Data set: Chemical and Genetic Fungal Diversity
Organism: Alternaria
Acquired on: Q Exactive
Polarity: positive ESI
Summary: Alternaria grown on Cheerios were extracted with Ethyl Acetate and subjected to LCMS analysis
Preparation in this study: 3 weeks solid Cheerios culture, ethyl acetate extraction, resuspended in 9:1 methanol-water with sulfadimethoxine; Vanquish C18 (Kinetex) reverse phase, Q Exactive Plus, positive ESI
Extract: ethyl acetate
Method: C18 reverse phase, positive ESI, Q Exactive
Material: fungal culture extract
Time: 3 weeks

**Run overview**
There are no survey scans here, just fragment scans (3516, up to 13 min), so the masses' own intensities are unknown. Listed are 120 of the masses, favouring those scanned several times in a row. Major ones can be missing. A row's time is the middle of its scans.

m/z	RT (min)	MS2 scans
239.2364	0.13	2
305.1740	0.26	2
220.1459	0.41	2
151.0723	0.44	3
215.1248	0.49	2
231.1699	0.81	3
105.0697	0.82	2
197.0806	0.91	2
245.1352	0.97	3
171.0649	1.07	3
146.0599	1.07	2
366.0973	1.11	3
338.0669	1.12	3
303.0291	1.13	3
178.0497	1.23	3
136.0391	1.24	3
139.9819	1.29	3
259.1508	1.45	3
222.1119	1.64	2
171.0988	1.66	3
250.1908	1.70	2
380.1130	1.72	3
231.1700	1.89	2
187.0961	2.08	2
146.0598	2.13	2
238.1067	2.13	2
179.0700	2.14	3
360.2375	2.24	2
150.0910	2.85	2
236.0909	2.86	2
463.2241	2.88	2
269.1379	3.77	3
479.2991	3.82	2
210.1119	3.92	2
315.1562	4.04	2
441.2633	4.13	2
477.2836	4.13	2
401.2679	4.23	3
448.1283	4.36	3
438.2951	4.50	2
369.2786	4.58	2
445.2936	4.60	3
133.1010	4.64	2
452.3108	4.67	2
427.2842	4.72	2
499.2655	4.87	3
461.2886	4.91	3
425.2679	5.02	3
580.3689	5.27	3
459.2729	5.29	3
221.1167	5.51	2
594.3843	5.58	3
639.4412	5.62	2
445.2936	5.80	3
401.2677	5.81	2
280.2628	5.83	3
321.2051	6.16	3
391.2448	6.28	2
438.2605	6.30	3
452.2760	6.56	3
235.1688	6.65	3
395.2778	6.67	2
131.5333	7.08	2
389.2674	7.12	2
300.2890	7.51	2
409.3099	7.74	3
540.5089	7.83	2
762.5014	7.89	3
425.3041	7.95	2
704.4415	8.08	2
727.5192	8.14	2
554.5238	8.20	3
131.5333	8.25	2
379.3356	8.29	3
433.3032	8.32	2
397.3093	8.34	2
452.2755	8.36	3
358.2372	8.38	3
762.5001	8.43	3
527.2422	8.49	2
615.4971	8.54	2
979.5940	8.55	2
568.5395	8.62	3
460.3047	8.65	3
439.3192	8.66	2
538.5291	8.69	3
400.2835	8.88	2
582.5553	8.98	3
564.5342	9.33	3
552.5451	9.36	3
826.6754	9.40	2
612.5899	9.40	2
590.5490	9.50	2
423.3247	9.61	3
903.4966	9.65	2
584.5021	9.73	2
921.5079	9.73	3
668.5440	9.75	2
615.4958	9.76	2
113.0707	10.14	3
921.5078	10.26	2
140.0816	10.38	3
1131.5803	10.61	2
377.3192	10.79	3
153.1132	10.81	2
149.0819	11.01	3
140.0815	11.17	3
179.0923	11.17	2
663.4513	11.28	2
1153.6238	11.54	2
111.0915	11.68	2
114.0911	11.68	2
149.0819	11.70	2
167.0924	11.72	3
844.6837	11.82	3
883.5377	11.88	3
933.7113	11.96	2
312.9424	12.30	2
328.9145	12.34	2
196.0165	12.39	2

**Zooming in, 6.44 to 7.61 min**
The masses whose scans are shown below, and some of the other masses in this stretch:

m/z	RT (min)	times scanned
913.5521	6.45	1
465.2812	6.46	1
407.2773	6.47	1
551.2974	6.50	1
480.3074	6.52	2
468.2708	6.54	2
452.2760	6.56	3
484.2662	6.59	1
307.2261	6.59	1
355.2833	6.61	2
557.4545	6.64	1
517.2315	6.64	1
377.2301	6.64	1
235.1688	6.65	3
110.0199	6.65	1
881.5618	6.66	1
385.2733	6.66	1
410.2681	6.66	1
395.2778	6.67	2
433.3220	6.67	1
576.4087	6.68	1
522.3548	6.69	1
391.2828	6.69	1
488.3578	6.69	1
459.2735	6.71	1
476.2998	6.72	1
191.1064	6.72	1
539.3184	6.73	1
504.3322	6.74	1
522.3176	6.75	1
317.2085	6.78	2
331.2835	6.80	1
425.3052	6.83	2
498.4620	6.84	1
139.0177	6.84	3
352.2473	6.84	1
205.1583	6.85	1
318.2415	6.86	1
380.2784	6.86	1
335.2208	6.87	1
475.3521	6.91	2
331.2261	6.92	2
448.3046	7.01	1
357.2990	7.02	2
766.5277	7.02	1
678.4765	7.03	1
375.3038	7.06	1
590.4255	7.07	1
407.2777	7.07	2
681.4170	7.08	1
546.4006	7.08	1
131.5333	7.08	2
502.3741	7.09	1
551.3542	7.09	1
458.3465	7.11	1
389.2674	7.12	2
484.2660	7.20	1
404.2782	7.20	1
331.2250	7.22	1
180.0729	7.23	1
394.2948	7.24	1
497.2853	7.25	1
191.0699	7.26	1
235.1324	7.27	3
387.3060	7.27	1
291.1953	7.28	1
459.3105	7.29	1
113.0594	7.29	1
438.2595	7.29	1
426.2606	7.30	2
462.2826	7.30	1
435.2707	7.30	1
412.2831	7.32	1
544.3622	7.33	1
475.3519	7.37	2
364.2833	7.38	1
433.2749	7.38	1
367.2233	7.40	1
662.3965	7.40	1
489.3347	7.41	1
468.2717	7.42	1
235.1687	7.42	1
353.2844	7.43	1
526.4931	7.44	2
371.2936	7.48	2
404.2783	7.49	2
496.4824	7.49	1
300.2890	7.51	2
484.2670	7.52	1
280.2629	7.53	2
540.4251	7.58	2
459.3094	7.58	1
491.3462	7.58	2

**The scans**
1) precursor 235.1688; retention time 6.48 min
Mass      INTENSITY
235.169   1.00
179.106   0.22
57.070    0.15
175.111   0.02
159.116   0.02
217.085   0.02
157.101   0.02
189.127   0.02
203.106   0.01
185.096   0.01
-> [M+H]+ of C15H22O2, probably 3,5-Ditert-butyl-4-hydroxybenzaldehyde, CC(C)(C)c1cc(C=O)cc(C(C)(C)C)c1O.
Candidates for C15H22O2 [M+H]+, with the chance of each: 3,5-Ditert-butyl-4-hydroxybenzaldehyde, CC(C)(C)c1cc(C=O)cc(C(C)(C)C)c1O: 0.82; 3,5-Di-tert-butylsalicylaldehyde, CC(C)(C)c1cc(C=O)c(O)c(C(C)(C)C)c1: 0.06; none of these: 0.12
Peak assignments: 57.070 C4H9+; 157.101 C12H13+; 159.116 C12H15+; 175.111 C12H15O+; 179.106 C11H15O2+; 189.127 C13H17O+; 235.169 C15H23O2+ precursor

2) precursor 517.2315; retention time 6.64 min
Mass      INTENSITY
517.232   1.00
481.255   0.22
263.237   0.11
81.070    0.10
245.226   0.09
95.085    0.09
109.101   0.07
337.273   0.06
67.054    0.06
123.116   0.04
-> Likely formula C27H39ClO6 ([M+Na]+, ion C27H39ClNaO6+). This scan alone may not settle the call.
Peak assignments: 67.054 C5H7+; 81.070 C6H9+; 95.085 C7H11+; 109.101 C8H13+; 123.116 C9H15+; 245.226 C18H29+; 263.237 C18H31O+; 337.273 C21H37O3+; 481.255 C27H38NaO6+; 517.232 C27H39ClNaO6+ precursor

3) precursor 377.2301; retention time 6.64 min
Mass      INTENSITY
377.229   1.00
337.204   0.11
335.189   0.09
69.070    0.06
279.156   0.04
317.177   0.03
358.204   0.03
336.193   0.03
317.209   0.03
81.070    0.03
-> Ion formula probably C20H34NaO5+. This scan alone may not settle the call.
Peak assignments: 69.070 C5H9+; 81.070 C6H9+; 279.156 C14H24NaO4+; 317.209 C18H30NaO3+; 377.229 C20H34NaO5+ precursor

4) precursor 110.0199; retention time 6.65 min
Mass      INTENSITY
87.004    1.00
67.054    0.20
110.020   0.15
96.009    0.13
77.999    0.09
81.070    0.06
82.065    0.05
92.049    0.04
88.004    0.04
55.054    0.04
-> No confident match or formula.

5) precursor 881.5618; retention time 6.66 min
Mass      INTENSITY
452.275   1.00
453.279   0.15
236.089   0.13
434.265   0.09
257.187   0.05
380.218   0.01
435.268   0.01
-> Tentatively Antibiotic PF 1052, CCC(C)C1C(=O)C(=C(O)C2C3C(C)CC(C)CC3C=CC2C2(C)OC2C)C(=O)N1C or a related isomer (C26H39NO4, [2M+Na]+). Another ion of the same compound would help confirm this.
Peak assignments: 236.089 C10H15NNaO4+; 257.187 C16H26NaO+; 434.265 C26H37NNaO3+; 452.275 C26H39NNaO4+

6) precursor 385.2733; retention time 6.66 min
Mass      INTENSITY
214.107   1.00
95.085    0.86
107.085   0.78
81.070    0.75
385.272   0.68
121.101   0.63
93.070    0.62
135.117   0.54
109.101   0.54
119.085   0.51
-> The ion is C25H37O3+.
Peak assignments: 81.070 C6H9+; 93.070 C7H9+; 95.085 C7H11+; 107.085 C8H11+; 109.101 C8H13+; 119.085 C9H11+; 135.117 C10H15+; 385.272 C25H37O3+ precursor

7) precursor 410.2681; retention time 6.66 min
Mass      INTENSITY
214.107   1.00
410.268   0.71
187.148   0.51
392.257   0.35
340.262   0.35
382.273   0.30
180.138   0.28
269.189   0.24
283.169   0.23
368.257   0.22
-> Precursor loses H2O to 392.257, CO to 382.273, C2H2O to 368.257.

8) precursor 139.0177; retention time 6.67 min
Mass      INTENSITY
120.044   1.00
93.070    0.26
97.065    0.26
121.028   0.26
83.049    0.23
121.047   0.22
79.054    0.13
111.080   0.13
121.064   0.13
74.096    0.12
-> Probably not a sample metabolite as such: calcium adduct ion, CaC4H7N2O+. This scan alone may not settle the call.

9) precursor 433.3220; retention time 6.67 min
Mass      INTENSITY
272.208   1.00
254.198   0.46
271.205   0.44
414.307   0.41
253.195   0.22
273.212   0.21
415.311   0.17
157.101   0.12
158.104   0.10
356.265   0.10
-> Small ions: 157.101 C12H13+.

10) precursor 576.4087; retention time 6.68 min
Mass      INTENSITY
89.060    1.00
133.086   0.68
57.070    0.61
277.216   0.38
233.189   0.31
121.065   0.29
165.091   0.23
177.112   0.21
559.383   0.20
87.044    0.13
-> Tentatively Anapoe-X-114, CC(C)(C)CC(C)(C)c1ccc(OCCOCCOCCOCCOCCOCCOCCOCCO)cc1 (C30H54O9, [M+NH4]+).
Candidates for C30H54O9 [M+NH4]+, with the chance of each: Anapoe-X-114, CC(C)(C)CC(C)(C)c1ccc(OCCOCCOCCOCCOCCOCCOCCOCCO)cc1: 0.53; CCCCCCCCc1ccc(OCCOCCOCCOCCOCCOCCOCCOCCO)cc1: 0.11; none of these: 0.36
Peak assignments: 57.070 C4H9+; 87.044 C4H7O2+; 89.060 C4H9O2+; 121.065 C8H9O+; 133.086 C6H13O3+; 165.091 C10H13O2+; 177.112 C8H17O4+; 233.189 C16H25O+; 277.216 C18H29O2+; 559.383 C30H55O9+

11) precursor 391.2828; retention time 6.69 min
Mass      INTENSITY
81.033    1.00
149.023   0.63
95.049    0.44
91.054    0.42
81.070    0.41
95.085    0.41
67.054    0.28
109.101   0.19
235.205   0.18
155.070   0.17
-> The ion is C24H39O4+.
Peak assignments: 67.054 C5H7+; 81.033 C5H5O+; 81.070 C6H9+; 91.054 C7H7+; 95.049 C6H7O+; 95.085 C7H11+; 109.101 C8H13+; 149.023 C8H5O3+; 155.070 C8H11O3+; 235.205 C16H27O+

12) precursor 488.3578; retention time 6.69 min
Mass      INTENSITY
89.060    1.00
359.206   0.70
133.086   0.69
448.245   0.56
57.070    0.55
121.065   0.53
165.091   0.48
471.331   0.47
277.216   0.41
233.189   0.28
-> Tentatively CC(C)(C)CC(C)(C)c1ccc(OCCOCCOCCOCCOCCOCCO)cc1 (C26H46O7, [M+NH4]+).
Candidates for C26H46O7 [M+NH4]+, with the chance of each: CC(C)(C)CC(C)(C)c1ccc(OCCOCCOCCOCCOCCOCCO)cc1: 0.66; none of these: 0.34
Peak assignments: 57.070 C4H9+; 121.065 C8H9O+; 165.091 C10H13O2+; 233.189 C16H25O+; 359.206 C18H31O7+; 471.331 C26H47O7+

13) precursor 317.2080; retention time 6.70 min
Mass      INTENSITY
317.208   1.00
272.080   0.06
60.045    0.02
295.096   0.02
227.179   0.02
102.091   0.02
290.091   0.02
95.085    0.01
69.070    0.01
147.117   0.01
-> Ion formula probably C18H30NaO3+.

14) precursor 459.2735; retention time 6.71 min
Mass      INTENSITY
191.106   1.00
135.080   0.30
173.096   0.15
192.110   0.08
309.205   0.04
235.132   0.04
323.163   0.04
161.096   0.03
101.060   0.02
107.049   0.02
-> [M+H]+ of C27H38O6, probably CCCCOCCOCC(O)COc1ccc(C(C)(C)c2ccc(OCC3CO3)cc2)cc1. Likely class: Benzene and substituted derivatives.
Candidates for C27H38O6 [M+H]+, with the chance of each: CCCCOCCOCC(O)COc1ccc(C(C)(C)c2ccc(OCC3CO3)cc2)cc1: 0.71; none of these: 0.29
Peak assignments: 135.080 C9H11O+; 173.096 C12H13O+; 191.106 C12H15O2+; 309.205 C18H29O4+

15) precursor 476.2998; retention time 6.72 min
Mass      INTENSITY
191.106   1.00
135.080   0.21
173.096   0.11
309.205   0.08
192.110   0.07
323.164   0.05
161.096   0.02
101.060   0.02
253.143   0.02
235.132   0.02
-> Appears at about the same time as scan 14, and together they fit one molecule, C27H38O6, as [M+H]+ there and [M+NH4]+ here. [M+NH4]+ of C27H38O6, probably CCCCOCCOCC(O)COc1ccc(C(C)(C)c2ccc(OCC3CO3)cc2)cc1.
Candidates for C27H38O6 [M+NH4]+, with the chance of each: CCCCOCCOCC(O)COc1ccc(C(C)(C)c2ccc(OCC3CO3)cc2)cc1: 0.78; none of these: 0.22
Peak assignments: 135.080 C9H11O+; 173.096 C12H13O+; 191.106 C12H15O2+; 309.205 C18H29O4+

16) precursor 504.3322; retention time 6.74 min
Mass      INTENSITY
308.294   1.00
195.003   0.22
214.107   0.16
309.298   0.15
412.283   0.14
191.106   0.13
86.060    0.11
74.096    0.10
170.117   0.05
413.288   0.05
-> Ion formula probably C29H46NO6+. This scan alone may not settle the call.
Peak assignments: 74.096 C4H12N+; 86.060 C4H8NO+; 170.117 C9H16NO2+; 191.106 C12H15O2+; 214.107 C10H16NO4+; 308.294 C20H38NO+; 412.283 C26H38NO3+

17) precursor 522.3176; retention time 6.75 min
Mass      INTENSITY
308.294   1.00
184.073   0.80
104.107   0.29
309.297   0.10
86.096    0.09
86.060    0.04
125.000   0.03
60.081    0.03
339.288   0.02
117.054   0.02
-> Likely formula C25H48NO8P ([M+H]+, ion C25H49NO8P+).
Peak assignments: 86.096 C5H12N+; 104.107 C5H14NO+; 184.073 C5H15NO4P+; 308.294 C20H38NO+

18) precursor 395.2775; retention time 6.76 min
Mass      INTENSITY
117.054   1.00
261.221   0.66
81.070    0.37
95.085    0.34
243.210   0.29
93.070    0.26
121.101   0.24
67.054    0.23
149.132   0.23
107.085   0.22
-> The ion is C23H39O5+.
Peak assignments: 67.054 C5H7+; 81.070 C6H9+; 93.070 C7H9+; 95.085 C7H11+; 107.085 C8H11+; 117.054 C5H9O3+; 149.132 C11H17+; 243.210 C18H27+; 261.221 C18H29O+

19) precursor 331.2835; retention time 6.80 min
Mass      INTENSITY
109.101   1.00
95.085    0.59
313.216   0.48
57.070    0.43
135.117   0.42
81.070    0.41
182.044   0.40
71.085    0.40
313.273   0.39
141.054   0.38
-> Likely formula C19H38O4 ([M+H]+, ion C19H39O4+).
Peak assignments: 57.070 C4H9+; 71.085 C5H11+; 81.070 C6H9+; 95.085 C7H11+; 109.101 C8H13+; 135.117 C10H15+; 313.273 C19H37O3+

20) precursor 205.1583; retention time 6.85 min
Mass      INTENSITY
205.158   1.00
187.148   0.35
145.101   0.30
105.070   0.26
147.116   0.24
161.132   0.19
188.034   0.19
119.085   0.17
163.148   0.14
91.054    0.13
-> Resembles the [M+H-2H2O]+ spectrum of 5-hydroxyculmorin (CC1(C)C(O)CCC2(C)C3C(O)CC2(C)C(O)C31, m/z 219.1743); the precursor differs by -CH2. Ion formula C14H21O+. Treat the relationship as a lead only.
Peak assignments: 91.054 C7H7+; 105.070 C8H9+; 119.085 C9H11+; 145.101 C11H13+; 147.116 C11H15+; 161.132 C12H17+; 163.148 C12H19+; 187.148 C14H19+; 205.158 C14H21O+ precursor

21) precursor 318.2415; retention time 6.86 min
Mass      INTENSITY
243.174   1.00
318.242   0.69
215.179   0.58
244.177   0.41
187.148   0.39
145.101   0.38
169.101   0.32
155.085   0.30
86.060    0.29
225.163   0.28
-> The ion is C20H32NO2+. Another ion of the same compound would help confirm this.
Peak assignments: 86.060 C4H8NO+; 145.101 C11H13+; 155.085 C12H11+; 169.101 C13H13+; 187.148 C14H19+; 215.179 C16H23+; 225.163 C17H21+; 243.174 C17H23O+; 318.242 C20H32NO2+ precursor

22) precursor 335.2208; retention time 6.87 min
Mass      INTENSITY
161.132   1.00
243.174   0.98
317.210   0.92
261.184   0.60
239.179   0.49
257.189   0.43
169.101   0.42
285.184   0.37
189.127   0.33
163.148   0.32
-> The ion is C20H31O4+.
Peak assignments: 161.132 C12H17+; 163.148 C12H19+; 169.101 C13H13+; 189.127 C13H17O+; 239.179 C18H23+; 243.174 C17H23O+; 257.189 C18H25O+; 261.184 C17H25O2+; 285.184 C19H25O2+; 317.210 C20H29O3+

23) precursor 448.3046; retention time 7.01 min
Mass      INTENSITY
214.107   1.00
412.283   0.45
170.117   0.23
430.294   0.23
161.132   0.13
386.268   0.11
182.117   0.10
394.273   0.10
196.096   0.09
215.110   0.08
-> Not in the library, but it fragments like a known compound (CCC(C)c1c(O)c(C(=O)C2C3C(C)CC(C)CC3C=CC2C2(C)OC2C)c(O)n1C) offset by +18.0106 = +H2O. Ion formula C26H42NO5+. Reads as water added: a hydrated form, or a less dehydrated ion of the same compound. The link is tentative.
Peak assignments: 161.132 C12H17+; 170.117 C9H16NO2+; 182.117 C10H16NO2+; 196.096 C10H14NO3+; 214.107 C10H16NO4+; 394.273 C26H36NO2+; 412.283 C26H38NO3+; 430.294 C26H40NO4+

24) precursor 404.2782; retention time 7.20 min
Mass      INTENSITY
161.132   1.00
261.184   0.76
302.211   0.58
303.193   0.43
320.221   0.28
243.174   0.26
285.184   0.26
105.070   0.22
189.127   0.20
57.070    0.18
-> Ion formula probably C24H38NO4+. Another ion of the same compound would help confirm this.
Peak assignments: 57.070 C4H9+; 105.070 C8H9+; 161.132 C12H17+; 189.127 C13H17O+; 243.174 C17H23O+; 261.184 C17H25O2+; 285.184 C19H25O2+; 302.211 C19H28NO2+; 320.221 C19H30NO3+

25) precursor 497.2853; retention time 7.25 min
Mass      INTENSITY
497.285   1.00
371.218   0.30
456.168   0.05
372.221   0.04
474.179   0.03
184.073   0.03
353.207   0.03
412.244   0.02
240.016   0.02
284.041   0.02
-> Likely formula C28H42O6 ([M+Na]+, ion C28H42NaO6+).
Peak assignments: 353.207 C21H30NaO3+; 371.218 C21H32NaO4+; 497.285 C28H42NaO6+ precursor

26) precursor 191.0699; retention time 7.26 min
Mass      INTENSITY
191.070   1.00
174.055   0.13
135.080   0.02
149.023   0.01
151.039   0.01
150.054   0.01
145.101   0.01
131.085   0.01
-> Probably not a sample metabolite as such: calcium adduct ion, CaC5H15N2O3+.

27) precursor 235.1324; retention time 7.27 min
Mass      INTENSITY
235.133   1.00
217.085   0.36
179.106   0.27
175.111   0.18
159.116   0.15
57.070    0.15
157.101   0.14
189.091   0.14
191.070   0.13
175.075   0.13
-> Likely formula C14H18O3 ([M+H]+, ion C14H19O3+).
Candidates for C14H18O3 [M+H]+, with the chance of each: Phomenin B, CC=C(C)C=C(C)c1cc(OC)c(C)c(=O)o1: 0.28; CC=C(C)C=C(C)c1oc(=O)cc(OC)c1C: 0.14; CCC=C(C)C=Cc1cc(OC)c(C)c(=O)o1: 0.04; none of these: 0.54
Peak assignments: 57.070 C4H9+; 157.101 C12H13+; 159.116 C12H15+; 175.075 C11H11O2+; 175.111 C12H15O+; 179.106 C11H15O2+; 189.091 C12H13O2+; 191.070 C11H11O3+; 235.133 C14H19O3+ precursor

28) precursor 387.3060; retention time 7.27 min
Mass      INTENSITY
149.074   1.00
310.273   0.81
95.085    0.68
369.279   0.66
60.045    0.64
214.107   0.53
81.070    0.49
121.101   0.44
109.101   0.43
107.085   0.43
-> Small ions: 109.101 C8H13+, 107.085 C8H11+, 95.085 C7H11+, 81.070 C6H9+, 60.045 C2H6NO+.

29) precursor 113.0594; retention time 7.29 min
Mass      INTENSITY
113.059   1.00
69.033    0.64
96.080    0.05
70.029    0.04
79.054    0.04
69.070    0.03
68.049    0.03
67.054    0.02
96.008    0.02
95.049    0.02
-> Tentatively (Hydroxyethyl)methacrylate, C=C(C)C(=O)OCCO (C6H10O3, [M+H-H2O]+).
Candidates for C6H10O3 [M+H-H2O]+, with the chance of each: (Hydroxyethyl)methacrylate, C=C(C)C(=O)OCCO: 0.67; none of these: 0.33
Peak assignments: 69.033 C4H5O+; 69.070 C5H9+; 113.059 C6H9O2+ precursor

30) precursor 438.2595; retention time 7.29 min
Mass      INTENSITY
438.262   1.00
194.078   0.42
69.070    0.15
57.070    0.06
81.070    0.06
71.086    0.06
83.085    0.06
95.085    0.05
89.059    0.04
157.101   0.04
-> Ion formula probably C25H37NNaO4+. Another ion of the same compound would help confirm this.
Peak assignments: 57.070 C4H9+; 69.070 C5H9+; 71.086 C5H11+; 81.070 C6H9+; 83.085 C6H11+; 95.085 C7H11+; 157.101 C12H13+; 194.078 C8H13NNaO3+; 438.262 C25H37NNaO4+ precursor

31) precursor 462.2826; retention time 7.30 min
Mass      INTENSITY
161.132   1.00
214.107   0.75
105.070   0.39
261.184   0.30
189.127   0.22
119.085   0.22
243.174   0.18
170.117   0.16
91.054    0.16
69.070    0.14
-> Likely formula C26H39NO6 ([M+H]+, ion C26H40NO6+).
Peak assignments: 69.070 C5H9+; 91.054 C7H7+; 105.070 C8H9+; 119.085 C9H11+; 161.132 C12H17+; 170.117 C9H16NO2+; 189.127 C13H17O+; 214.107 C10H16NO4+; 243.174 C17H23O+; 261.184 C17H25O2+

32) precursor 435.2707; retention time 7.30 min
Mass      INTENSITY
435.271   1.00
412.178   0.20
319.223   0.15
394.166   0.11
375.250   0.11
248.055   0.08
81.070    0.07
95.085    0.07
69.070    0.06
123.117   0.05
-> Ion formula probably C23H40NaO6+. This scan alone may not settle the call.
Peak assignments: 69.070 C5H9+; 81.070 C6H9+; 95.085 C7H11+; 123.117 C9H15+; 319.223 C18H32NaO3+; 375.250 C21H36NaO4+; 435.271 C23H40NaO6+ precursor

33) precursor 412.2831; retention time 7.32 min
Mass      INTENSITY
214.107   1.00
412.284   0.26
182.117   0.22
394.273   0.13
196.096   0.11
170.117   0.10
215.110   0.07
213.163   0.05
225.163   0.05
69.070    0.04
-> The ion is C26H38NO3+. Much of the strong signal is not assigned to this ion.

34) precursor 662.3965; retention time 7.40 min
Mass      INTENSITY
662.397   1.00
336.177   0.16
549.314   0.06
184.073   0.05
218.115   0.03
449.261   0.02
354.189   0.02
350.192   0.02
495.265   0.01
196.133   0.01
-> C33H57N3O9, [M+Na]+: Enniatin B or an isomer (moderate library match). C(C)(C)C1OC(=O)C(C(C)C)N(C)C(=O)C(C(C)C)OC(=O)C(C(C)C)N(C)C(=O)C(C(C)C)OC(=O)C(C(C)C)N(C)C1=O.
Peak assignments: 196.133 C11H18NO2+; 218.115 C11H17NNaO2+; 336.177 C16H27NNaO5+; 354.189 C16H29NNaO6+; 449.261 C22H38N2NaO6+; 549.314 C27H46N2NaO8+; 662.397 C33H57N3NaO9+ precursor

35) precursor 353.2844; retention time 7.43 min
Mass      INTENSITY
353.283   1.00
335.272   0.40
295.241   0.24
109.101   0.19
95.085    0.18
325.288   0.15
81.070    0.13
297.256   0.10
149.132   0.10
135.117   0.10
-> Ion formula probably C25H37O+. Another ion of the same compound would help confirm this.
Peak assignments: 81.070 C6H9+; 95.085 C7H11+; 109.101 C8H13+; 135.117 C10H15+; 149.132 C11H17+; 295.241 C22H31+; 325.288 C24H37+; 335.272 C25H35+; 353.283 C25H37O+ precursor

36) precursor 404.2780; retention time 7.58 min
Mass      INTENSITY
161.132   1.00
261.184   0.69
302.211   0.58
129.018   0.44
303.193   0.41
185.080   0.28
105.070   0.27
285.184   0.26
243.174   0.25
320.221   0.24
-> Ion formula probably C24H38NO4+. Another ion of the same compound would help confirm this.
Peak assignments: 105.070 C8H9+; 129.018 C5H5O4+; 161.132 C12H17+; 185.080 C9H13O4+; 243.174 C17H23O+; 261.184 C17H25O2+; 285.184 C19H25O2+; 302.211 C19H28NO2+; 320.221 C19H30NO3+

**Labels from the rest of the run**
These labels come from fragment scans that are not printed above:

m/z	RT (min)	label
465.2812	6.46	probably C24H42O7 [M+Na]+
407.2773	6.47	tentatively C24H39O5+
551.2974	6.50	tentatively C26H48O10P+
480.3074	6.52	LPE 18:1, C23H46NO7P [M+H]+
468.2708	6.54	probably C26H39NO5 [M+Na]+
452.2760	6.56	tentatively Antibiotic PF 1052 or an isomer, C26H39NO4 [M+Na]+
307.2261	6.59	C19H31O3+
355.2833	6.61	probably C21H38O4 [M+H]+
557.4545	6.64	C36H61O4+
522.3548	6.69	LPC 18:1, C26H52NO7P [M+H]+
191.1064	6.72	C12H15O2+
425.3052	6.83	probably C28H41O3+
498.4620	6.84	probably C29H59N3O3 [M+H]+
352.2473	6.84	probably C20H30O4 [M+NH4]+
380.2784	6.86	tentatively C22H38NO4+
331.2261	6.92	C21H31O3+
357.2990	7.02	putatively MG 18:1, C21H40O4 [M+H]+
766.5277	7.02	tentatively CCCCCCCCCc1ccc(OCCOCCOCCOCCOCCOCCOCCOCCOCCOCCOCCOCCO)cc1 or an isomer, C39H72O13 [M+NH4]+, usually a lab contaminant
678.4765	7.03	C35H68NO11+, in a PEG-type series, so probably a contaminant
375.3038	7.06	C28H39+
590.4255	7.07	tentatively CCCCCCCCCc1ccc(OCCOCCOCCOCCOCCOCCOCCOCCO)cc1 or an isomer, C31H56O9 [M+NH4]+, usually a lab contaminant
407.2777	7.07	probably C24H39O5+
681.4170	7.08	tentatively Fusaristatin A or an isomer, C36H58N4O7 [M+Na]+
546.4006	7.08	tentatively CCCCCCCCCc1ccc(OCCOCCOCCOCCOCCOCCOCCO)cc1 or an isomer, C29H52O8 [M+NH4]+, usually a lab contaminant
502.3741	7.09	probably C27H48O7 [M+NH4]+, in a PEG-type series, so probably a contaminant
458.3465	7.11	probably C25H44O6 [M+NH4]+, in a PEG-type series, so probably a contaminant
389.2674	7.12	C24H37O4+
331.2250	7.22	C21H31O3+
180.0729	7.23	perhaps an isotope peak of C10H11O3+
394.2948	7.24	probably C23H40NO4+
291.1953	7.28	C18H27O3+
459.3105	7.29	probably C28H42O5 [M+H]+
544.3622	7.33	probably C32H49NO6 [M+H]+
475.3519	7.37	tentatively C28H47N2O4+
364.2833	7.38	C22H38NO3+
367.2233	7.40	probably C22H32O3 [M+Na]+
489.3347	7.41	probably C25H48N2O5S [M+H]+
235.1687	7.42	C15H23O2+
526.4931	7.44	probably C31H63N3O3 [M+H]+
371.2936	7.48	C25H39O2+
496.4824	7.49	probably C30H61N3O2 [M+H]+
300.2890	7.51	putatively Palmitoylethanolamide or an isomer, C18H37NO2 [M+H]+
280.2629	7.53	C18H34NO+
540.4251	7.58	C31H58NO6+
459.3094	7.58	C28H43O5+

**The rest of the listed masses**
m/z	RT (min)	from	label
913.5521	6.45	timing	probably [2M+Na]+ of the molecule that gives 468.2708 (C26H39NO5)
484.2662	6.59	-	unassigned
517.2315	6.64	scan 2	probably C27H39ClO6 [M+Na]+
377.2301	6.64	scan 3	tentatively C20H34NaO5+
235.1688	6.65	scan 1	likely 3,5-Ditert-butyl-4-hydroxybenzaldehyde, C15H22O2 [M+H]+, usually a lab contaminant
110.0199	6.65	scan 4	unassigned
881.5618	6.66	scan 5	tentatively Antibiotic PF 1052 or an isomer, C26H39NO4 [2M+Na]+
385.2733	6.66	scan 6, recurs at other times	C25H37O3+ (perhaps background, or a peak's tail)
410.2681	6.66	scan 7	unassigned
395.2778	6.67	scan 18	C23H39O5+
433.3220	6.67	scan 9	unassigned
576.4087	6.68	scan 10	tentatively Anapoe-X-114, C30H54O9 [M+NH4]+, usually a lab contaminant
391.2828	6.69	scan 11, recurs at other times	C24H39O4+ (perhaps background, or a peak's tail)
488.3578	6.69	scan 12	tentatively CC(C)(C)CC(C)(C)c1ccc(OCCOCCOCCOCCOCCOCCO)cc1, C26H46O7 [M+NH4]+, usually a lab contaminant
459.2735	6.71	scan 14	likely CCCCOCCOCC(O)COc1ccc(C(C)(C)c2ccc(OCC3CO3)cc2)cc1, C27H38O6 [M+H]+, usually a lab contaminant
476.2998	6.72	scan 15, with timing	probably [M+NH4]+ of the molecule that gives 459.2735 (C27H38O6), usually a lab contaminant
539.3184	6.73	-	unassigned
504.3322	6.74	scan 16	tentatively C29H46NO6+
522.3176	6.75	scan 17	probably C25H48NO8P [M+H]+
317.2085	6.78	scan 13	tentatively C18H30NaO3+
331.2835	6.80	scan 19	probably C19H38O4 [M+H]+
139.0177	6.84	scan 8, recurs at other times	probably a calcium adduct ion (perhaps background, or a peak's tail)
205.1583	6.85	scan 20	C14H21O+
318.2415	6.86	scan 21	probably C20H32NO2+
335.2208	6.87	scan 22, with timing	probably [M+H]+ of the molecule that gives 352.2473 (C20H30O4)
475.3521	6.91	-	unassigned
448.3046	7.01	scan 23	C26H42NO5+
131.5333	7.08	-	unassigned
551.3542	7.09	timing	probably [M+Na]+ of the molecule that gives 546.4006 (tentatively CCCCCCCCCc1ccc(OCCOCCOCCOCCOCCOCCOCCO)cc1 or an isomer), usually a lab contaminant
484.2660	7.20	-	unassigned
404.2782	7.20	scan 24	tentatively C24H38NO4+
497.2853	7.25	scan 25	probably C28H42O6 [M+Na]+
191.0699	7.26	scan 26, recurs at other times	probably a calcium adduct ion (perhaps background, or a peak's tail)
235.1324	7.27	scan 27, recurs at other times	probably C14H18O3 [M+H]+ (perhaps background, or a peak's tail)
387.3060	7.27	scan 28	unassigned
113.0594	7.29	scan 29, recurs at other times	tentatively (Hydroxyethyl)methacrylate, C6H10O3 [M+H-H2O]+, usually a lab contaminant (perhaps background, or a peak's tail)
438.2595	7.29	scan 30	tentatively C25H37NNaO4+
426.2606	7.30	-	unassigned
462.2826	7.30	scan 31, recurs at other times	probably C26H39NO6 [M+H]+ (perhaps background, or a peak's tail)
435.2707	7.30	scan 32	tentatively C23H40NaO6+
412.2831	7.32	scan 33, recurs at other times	probably C26H38NO3+ (the spectrum may be mixed) (perhaps background, or a peak's tail)
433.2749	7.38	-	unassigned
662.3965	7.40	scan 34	tentatively Enniatin B or an isomer, C33H57N3O9 [M+Na]+
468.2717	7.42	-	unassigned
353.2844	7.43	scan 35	tentatively C25H37O+
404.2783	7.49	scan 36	tentatively C24H38NO4+
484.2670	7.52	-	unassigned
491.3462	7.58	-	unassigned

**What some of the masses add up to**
- At 6.54 min, 2 masses probably come from one molecule, C26H39NO5: 468.2708 [M+Na]+ and 913.5521 [2M+Na]+.
- At 6.71 min, 2 masses probably come from one molecule, likely CCCCOCCOCC(O)COc1ccc(C(C)(C)c2ccc(OCC3CO3)cc2)cc1 (C27H38O6), usually a lab contaminant: 459.2735 [M+H]+ and 476.2998 [M+NH4]+.
- At 6.84 min, 2 masses probably come from one molecule, C20H30O4: 352.2473 [M+NH4]+ and 335.2208 [M+H]+.
- At 7.08 min, 2 masses probably come from one molecule, tentatively CCCCCCCCCc1ccc(OCCOCCOCCOCCOCCOCCOCCO)cc1 or an isomer (C29H52O8), usually a lab contaminant: 546.4006 [M+NH4]+ and 551.3542 [M+Na]+.